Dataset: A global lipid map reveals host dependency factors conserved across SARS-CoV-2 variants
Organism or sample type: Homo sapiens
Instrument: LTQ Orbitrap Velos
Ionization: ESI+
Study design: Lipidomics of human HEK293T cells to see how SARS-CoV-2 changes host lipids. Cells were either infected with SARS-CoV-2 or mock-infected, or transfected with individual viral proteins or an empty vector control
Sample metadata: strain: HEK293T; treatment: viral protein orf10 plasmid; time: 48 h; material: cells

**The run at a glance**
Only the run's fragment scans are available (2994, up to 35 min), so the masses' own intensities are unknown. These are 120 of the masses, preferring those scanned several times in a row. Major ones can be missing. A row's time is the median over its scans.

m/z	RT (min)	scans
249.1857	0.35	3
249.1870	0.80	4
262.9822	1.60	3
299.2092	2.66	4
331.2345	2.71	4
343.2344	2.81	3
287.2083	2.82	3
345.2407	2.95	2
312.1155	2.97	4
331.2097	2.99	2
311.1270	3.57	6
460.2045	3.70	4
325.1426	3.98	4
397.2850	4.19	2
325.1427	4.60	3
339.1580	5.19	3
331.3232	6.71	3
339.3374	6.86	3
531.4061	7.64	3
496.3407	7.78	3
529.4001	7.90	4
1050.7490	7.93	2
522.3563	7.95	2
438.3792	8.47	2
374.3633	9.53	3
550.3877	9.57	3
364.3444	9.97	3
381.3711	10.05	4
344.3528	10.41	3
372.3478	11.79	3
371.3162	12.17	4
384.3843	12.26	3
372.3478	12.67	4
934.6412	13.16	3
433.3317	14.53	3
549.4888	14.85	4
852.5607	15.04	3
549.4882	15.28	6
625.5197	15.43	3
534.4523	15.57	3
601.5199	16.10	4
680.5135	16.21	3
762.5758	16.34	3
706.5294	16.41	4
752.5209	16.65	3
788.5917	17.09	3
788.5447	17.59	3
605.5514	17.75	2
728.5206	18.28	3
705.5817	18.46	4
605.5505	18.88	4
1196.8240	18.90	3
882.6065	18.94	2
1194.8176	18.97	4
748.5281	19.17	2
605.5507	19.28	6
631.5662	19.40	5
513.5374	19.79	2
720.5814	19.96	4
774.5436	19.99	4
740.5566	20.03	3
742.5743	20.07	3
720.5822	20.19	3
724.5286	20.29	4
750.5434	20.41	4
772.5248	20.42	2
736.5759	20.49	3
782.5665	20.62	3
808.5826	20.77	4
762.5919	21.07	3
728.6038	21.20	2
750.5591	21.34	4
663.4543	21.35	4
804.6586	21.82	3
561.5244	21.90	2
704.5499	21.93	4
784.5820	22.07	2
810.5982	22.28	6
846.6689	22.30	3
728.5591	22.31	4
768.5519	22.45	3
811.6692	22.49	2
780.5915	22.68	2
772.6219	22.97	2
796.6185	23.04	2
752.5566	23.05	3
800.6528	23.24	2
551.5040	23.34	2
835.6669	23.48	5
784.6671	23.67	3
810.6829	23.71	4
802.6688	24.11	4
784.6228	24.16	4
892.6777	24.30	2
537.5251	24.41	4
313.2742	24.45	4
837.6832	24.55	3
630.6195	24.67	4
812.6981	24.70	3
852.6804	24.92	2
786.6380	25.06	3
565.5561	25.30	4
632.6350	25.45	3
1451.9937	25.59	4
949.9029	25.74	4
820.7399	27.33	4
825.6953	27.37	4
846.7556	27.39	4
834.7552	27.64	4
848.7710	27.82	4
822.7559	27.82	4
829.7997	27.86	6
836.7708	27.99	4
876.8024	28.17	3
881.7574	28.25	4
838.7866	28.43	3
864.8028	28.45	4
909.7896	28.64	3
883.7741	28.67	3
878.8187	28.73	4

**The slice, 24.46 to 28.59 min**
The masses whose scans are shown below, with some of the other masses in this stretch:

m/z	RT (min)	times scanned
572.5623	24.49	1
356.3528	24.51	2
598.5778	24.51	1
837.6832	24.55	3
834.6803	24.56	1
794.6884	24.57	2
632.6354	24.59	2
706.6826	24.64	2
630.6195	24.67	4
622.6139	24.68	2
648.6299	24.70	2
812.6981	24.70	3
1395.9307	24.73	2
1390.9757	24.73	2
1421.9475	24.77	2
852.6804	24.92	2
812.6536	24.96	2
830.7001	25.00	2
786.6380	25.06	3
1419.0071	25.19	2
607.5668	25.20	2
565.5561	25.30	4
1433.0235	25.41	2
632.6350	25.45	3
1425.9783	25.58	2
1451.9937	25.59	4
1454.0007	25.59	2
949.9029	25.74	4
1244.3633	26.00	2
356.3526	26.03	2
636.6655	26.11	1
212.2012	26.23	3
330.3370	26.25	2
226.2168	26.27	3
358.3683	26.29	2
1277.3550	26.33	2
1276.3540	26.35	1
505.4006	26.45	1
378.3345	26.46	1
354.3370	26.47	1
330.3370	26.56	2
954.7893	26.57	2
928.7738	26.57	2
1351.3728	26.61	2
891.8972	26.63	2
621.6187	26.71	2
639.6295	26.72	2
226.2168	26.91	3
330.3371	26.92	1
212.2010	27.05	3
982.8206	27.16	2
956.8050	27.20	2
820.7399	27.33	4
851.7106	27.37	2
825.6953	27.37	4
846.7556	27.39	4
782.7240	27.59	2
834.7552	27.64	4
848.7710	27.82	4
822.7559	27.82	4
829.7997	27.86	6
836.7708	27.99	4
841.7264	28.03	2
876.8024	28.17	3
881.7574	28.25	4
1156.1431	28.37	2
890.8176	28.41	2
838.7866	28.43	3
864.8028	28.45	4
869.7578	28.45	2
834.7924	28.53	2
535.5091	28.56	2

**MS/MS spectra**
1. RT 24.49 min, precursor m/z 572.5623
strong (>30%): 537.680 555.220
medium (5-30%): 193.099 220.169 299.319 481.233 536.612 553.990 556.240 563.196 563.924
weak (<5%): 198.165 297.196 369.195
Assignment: Best ion formula, uncertain: C35H74NO4+. A better scan would help confirm this. Some main peaks are unassigned, so the spectrum may be mixed.

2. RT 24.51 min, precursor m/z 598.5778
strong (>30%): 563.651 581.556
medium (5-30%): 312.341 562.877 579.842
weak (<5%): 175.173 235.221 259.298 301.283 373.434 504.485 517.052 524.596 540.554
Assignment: Ion C37H76NO4+, likely [M+NH4]+ of C37H72O4; structure open. Some main peaks are unassigned, so the spectrum may be mixed.

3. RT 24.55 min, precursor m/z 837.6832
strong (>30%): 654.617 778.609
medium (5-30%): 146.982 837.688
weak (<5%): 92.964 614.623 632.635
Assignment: Likely the lipid SM 42:1;O2 (C47H95N2O6P, [M+Na]+). (p = 0.83).
Peak assignments: 837.688 C47H95N2NaO6P+ precursor | 778.609 C44H86NNaO6P+ (loss of C3H9N) | 654.617 C42H81NNaO2+ | 146.982 C2H5NaO4P+

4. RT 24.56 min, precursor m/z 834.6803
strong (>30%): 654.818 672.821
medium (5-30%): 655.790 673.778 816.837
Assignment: The ion is C48H93NNaO8+. This ion alone may not settle the call.

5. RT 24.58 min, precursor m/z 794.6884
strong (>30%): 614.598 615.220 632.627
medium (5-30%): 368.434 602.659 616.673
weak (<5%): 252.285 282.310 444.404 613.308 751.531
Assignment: The ion is C48H92NO7+. A better scan would help confirm this.

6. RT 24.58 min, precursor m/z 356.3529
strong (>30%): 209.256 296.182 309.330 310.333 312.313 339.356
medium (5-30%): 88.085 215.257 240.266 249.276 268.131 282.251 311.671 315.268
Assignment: Best ion formula, uncertain: C22H46NO2+. A better scan would help confirm this. Some main peaks are unassigned, so the spectrum may be mixed.

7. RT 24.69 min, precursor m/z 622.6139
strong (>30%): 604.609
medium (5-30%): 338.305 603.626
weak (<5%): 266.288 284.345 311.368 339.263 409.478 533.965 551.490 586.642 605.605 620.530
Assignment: The ion is C40H80NO3+.

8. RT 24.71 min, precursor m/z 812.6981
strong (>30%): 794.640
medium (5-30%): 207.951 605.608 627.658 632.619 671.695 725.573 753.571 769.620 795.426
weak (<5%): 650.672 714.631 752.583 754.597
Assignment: Best ion formula, uncertain: C48H94NO8+. Some main peaks are unassigned, so the spectrum may be mixed.

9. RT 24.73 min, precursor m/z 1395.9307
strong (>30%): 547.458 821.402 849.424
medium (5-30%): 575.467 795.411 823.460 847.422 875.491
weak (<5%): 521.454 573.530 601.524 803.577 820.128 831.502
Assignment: Best ion formula, uncertain: C75H138NaO17P2+. A better scan would help confirm this. Some main peaks are unassigned, so the spectrum may be mixed.

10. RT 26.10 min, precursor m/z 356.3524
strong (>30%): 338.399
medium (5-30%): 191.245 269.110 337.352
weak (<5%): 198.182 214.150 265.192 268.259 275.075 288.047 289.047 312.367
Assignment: Best ion formula, uncertain: C22H46NO2+. Some main peaks are unassigned, so the spectrum may be mixed.

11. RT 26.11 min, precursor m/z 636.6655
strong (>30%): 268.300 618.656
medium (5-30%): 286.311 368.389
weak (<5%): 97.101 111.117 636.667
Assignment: Tentatively N-[(2S,3R)-3-hydroxyoctadecan-2-yl]tetracosanamide, CCCCCCCCCCCCCCCCCCCCCCCC(=O)NC(C)C(O)CCCCCCCCCCCCCCC or a related isomer (C42H85NO2, [M+H]+). (p = 0.53).
Peak assignments: 636.667 C42H86NO2+ precursor | 618.656 C42H84NO+ (loss of H2O) | 368.389 C24H50NO+ | 286.311 C18H40NO+ | 268.300 C18H38N+

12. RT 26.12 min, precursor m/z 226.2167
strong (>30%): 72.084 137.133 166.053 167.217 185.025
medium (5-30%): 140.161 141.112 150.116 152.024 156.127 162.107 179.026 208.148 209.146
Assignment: Best ion formula, uncertain: C14H28NO+. Some main peaks are unassigned, so the spectrum may be mixed.

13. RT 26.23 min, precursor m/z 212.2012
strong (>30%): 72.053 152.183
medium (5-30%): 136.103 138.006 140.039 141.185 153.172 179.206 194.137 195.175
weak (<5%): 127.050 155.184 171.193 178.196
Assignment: Best ion formula, uncertain: C13H26NO+. Some main peaks are unassigned, so the spectrum may be mixed.

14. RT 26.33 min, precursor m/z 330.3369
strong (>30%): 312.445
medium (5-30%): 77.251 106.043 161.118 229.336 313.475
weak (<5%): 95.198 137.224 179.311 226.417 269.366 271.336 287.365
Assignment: The ion is C20H44NO2+. Some main peaks are unassigned, so the spectrum may be mixed.

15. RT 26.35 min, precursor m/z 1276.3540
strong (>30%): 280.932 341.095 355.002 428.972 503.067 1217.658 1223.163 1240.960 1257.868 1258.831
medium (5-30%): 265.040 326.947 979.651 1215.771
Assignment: Reads as siloxane background ion. A better scan would help confirm this. (p = 0.93)

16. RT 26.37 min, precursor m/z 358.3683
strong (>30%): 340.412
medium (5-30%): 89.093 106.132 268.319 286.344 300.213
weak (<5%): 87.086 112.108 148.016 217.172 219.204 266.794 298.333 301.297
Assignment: Best ion formula, uncertain: C22H48NO2+.

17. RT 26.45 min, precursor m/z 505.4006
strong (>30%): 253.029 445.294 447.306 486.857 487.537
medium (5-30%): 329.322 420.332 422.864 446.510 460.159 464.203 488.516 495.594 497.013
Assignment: Best ion formula, uncertain: C30H53N2O4+. A better scan would help confirm this. Some main peaks are unassigned, so the spectrum may be mixed.

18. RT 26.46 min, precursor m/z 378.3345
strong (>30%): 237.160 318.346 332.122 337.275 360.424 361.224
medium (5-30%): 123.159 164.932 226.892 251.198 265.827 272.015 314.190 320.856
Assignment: Best ion formula, uncertain: C22H45NNaO2+. This ion alone may not settle the call. Some main peaks are unassigned, so the spectrum may be mixed.

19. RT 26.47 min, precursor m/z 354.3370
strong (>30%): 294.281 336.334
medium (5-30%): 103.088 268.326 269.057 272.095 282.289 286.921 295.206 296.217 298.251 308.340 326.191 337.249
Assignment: Best ion formula, uncertain: C22H44NO2+. Some main peaks are unassigned, so the spectrum may be mixed.

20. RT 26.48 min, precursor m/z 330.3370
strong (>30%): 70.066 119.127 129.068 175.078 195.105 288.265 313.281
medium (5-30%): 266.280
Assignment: Ion C20H44NO2+, likely [M+NH4]+ of C20H40O2; structure open. Some main peaks are unassigned, so the spectrum may be mixed.

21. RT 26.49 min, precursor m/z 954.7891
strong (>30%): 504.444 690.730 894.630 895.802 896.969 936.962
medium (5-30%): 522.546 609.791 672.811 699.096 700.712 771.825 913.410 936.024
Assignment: Best ion formula, uncertain: C56H109NO8P+. This ion alone may not settle the call.

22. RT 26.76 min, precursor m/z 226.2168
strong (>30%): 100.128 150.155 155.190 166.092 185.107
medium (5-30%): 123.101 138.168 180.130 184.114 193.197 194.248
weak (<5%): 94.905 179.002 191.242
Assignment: Best ion formula, uncertain: C14H28NO+. A better scan would help confirm this. Some main peaks are unassigned, so the spectrum may be mixed.

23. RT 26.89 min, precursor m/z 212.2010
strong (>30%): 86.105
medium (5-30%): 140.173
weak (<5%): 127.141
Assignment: Best ion formula, uncertain: C13H26NO+. Some main peaks are unassigned, so the spectrum may be mixed.

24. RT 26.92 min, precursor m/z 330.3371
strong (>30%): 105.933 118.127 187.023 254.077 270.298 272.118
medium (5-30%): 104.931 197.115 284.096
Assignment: Best ion formula, uncertain: C20H44NO2+. Some main peaks are unassigned, so the spectrum may be mixed.

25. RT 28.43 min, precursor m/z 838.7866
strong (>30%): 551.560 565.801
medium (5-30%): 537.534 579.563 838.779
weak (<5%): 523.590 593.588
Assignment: Best ion formula, uncertain: C52H104NO6+. Some main peaks are unassigned, so the spectrum may be mixed.

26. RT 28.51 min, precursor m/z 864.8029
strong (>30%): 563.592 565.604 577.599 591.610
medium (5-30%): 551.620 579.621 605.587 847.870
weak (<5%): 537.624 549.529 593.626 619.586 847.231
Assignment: The ion is C54H106NO6+. A better scan would help confirm this.

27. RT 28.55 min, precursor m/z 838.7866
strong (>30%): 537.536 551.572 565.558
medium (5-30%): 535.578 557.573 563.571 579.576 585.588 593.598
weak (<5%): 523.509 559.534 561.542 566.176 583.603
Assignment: Best ion formula, uncertain: C52H104NO6+. A better scan would help confirm this.

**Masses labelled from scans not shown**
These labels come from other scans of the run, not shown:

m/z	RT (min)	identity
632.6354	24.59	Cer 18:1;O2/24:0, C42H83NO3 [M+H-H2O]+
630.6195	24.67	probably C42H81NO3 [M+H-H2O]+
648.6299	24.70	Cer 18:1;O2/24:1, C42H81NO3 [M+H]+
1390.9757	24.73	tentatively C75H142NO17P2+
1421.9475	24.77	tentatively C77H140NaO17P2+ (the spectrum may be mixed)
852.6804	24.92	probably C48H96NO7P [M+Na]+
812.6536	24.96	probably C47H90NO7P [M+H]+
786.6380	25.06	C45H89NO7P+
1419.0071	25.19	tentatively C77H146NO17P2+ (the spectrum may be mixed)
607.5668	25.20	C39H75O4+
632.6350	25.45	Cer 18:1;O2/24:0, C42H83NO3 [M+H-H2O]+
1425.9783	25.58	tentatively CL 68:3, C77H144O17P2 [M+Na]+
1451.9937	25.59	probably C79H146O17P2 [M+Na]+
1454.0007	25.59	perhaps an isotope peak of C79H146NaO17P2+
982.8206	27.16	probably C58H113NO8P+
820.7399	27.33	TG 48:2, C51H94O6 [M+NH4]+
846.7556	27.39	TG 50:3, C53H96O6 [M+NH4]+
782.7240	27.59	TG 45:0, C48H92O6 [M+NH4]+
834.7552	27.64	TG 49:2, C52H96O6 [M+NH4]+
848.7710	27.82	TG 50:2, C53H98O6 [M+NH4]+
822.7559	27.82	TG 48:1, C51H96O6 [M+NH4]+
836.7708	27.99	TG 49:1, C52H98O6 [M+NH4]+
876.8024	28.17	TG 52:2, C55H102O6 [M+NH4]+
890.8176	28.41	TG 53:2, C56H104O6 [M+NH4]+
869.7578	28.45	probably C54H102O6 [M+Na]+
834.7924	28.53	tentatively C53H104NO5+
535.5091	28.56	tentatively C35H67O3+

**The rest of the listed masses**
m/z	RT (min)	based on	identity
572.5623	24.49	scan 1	tentatively C35H74NO4+ (the spectrum may be mixed)
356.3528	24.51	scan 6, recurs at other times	tentatively C22H46NO2+ (the spectrum may be mixed) (perhaps background, or a peak's tail)
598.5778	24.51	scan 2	probably C37H72O4 [M+NH4]+ (the spectrum may be mixed)
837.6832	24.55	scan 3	likely SM 42:1;O2, C47H95N2O6P [M+Na]+
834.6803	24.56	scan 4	probably C48H93NNaO8+
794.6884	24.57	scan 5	probably C48H92NO7+
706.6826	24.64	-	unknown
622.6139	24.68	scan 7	probably C40H80NO3+
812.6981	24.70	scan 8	tentatively C48H94NO8+ (the spectrum may be mixed)
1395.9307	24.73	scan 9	tentatively C75H138NaO17P2+ (the spectrum may be mixed)
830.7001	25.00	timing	probably [M+H]+ of the molecule that gives 852.6804 (C48H96NO7P)
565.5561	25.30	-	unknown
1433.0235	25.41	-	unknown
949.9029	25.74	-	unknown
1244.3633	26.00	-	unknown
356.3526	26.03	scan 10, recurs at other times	tentatively C22H46NO2+ (the spectrum may be mixed) (perhaps background, or a peak's tail)
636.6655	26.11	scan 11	tentatively N-[(2S,3R)-3-hydroxyoctadecan-2-yl]tetracosanamide or an isomer, C42H85NO2 [M+H]+
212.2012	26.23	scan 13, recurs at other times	tentatively C13H26NO+ (the spectrum may be mixed) (perhaps background, or a peak's tail)
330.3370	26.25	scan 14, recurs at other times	probably C20H44NO2+ (the spectrum may be mixed) (perhaps background, or a peak's tail)
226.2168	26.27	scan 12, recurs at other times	tentatively C14H28NO+ (the spectrum may be mixed) (perhaps background, or a peak's tail)
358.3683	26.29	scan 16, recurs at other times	tentatively C22H48NO2+ (perhaps background, or a peak's tail)
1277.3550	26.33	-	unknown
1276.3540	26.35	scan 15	probably a siloxane background ion
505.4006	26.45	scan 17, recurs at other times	tentatively C30H53N2O4+ (the spectrum may be mixed) (perhaps background, or a peak's tail)
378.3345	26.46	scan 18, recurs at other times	tentatively C22H45NNaO2+ (the spectrum may be mixed) (perhaps background, or a peak's tail)
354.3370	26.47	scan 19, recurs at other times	tentatively C22H44NO2+ (the spectrum may be mixed) (perhaps background, or a peak's tail)
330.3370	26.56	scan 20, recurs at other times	probably C20H40O2 [M+NH4]+ (the spectrum may be mixed) (perhaps background, or a peak's tail)
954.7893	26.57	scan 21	tentatively C56H109NO8P+
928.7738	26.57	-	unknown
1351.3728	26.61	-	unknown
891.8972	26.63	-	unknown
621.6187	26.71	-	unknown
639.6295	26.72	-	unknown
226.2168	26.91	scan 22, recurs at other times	tentatively C14H28NO+ (the spectrum may be mixed) (perhaps background, or a peak's tail)
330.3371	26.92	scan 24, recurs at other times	tentatively C20H44NO2+ (the spectrum may be mixed) (perhaps background, or a peak's tail)
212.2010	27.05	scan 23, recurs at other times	tentatively C13H26NO+ (the spectrum may be mixed) (perhaps background, or a peak's tail)
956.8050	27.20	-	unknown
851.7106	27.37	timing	probably [M+Na]+ of the molecule that gives 846.7556 (TG 50:3)
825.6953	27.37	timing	probably [M+Na]+ of the molecule that gives 820.7399 (TG 48:2)
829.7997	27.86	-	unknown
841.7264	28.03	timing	probably [M+Na]+ of the molecule that gives 836.7708 (TG 49:1)
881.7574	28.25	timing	probably [M+Na]+ of the molecule that gives 876.8024 (TG 52:2)
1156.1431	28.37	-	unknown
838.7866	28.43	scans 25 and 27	tentatively C52H104NO6+ (the spectrum may be mixed)
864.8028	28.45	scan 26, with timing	probably [M+NH4]+ of the molecule that gives 869.7578 (C54H102O6)

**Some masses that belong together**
- At 24.92 min, 2 masses probably come from one molecule, C48H96NO7P: 852.6804 [M+Na]+ and 830.7001 [M+H]+.
- At 27.33 min, 2 masses probably come from one molecule, TG 48:2 (C51H94O6): 820.7399 [M+NH4]+ and 825.6953 [M+Na]+.
- At 27.39 min, 2 masses probably come from one molecule, TG 50:3 (C53H96O6): 846.7556 [M+NH4]+ and 851.7106 [M+Na]+.
- At 27.99 min, 2 masses probably come from one molecule, TG 49:1 (C52H98O6): 836.7708 [M+NH4]+ and 841.7264 [M+Na]+.
- At 28.17 min, 2 masses probably come from one molecule, TG 52:2 (C55H102O6): 876.8024 [M+NH4]+ and 881.7574 [M+Na]+.
- At 28.45 min, 2 masses probably come from one molecule, C54H102O6: 869.7578 [M+Na]+ and 864.8028 [M+NH4]+.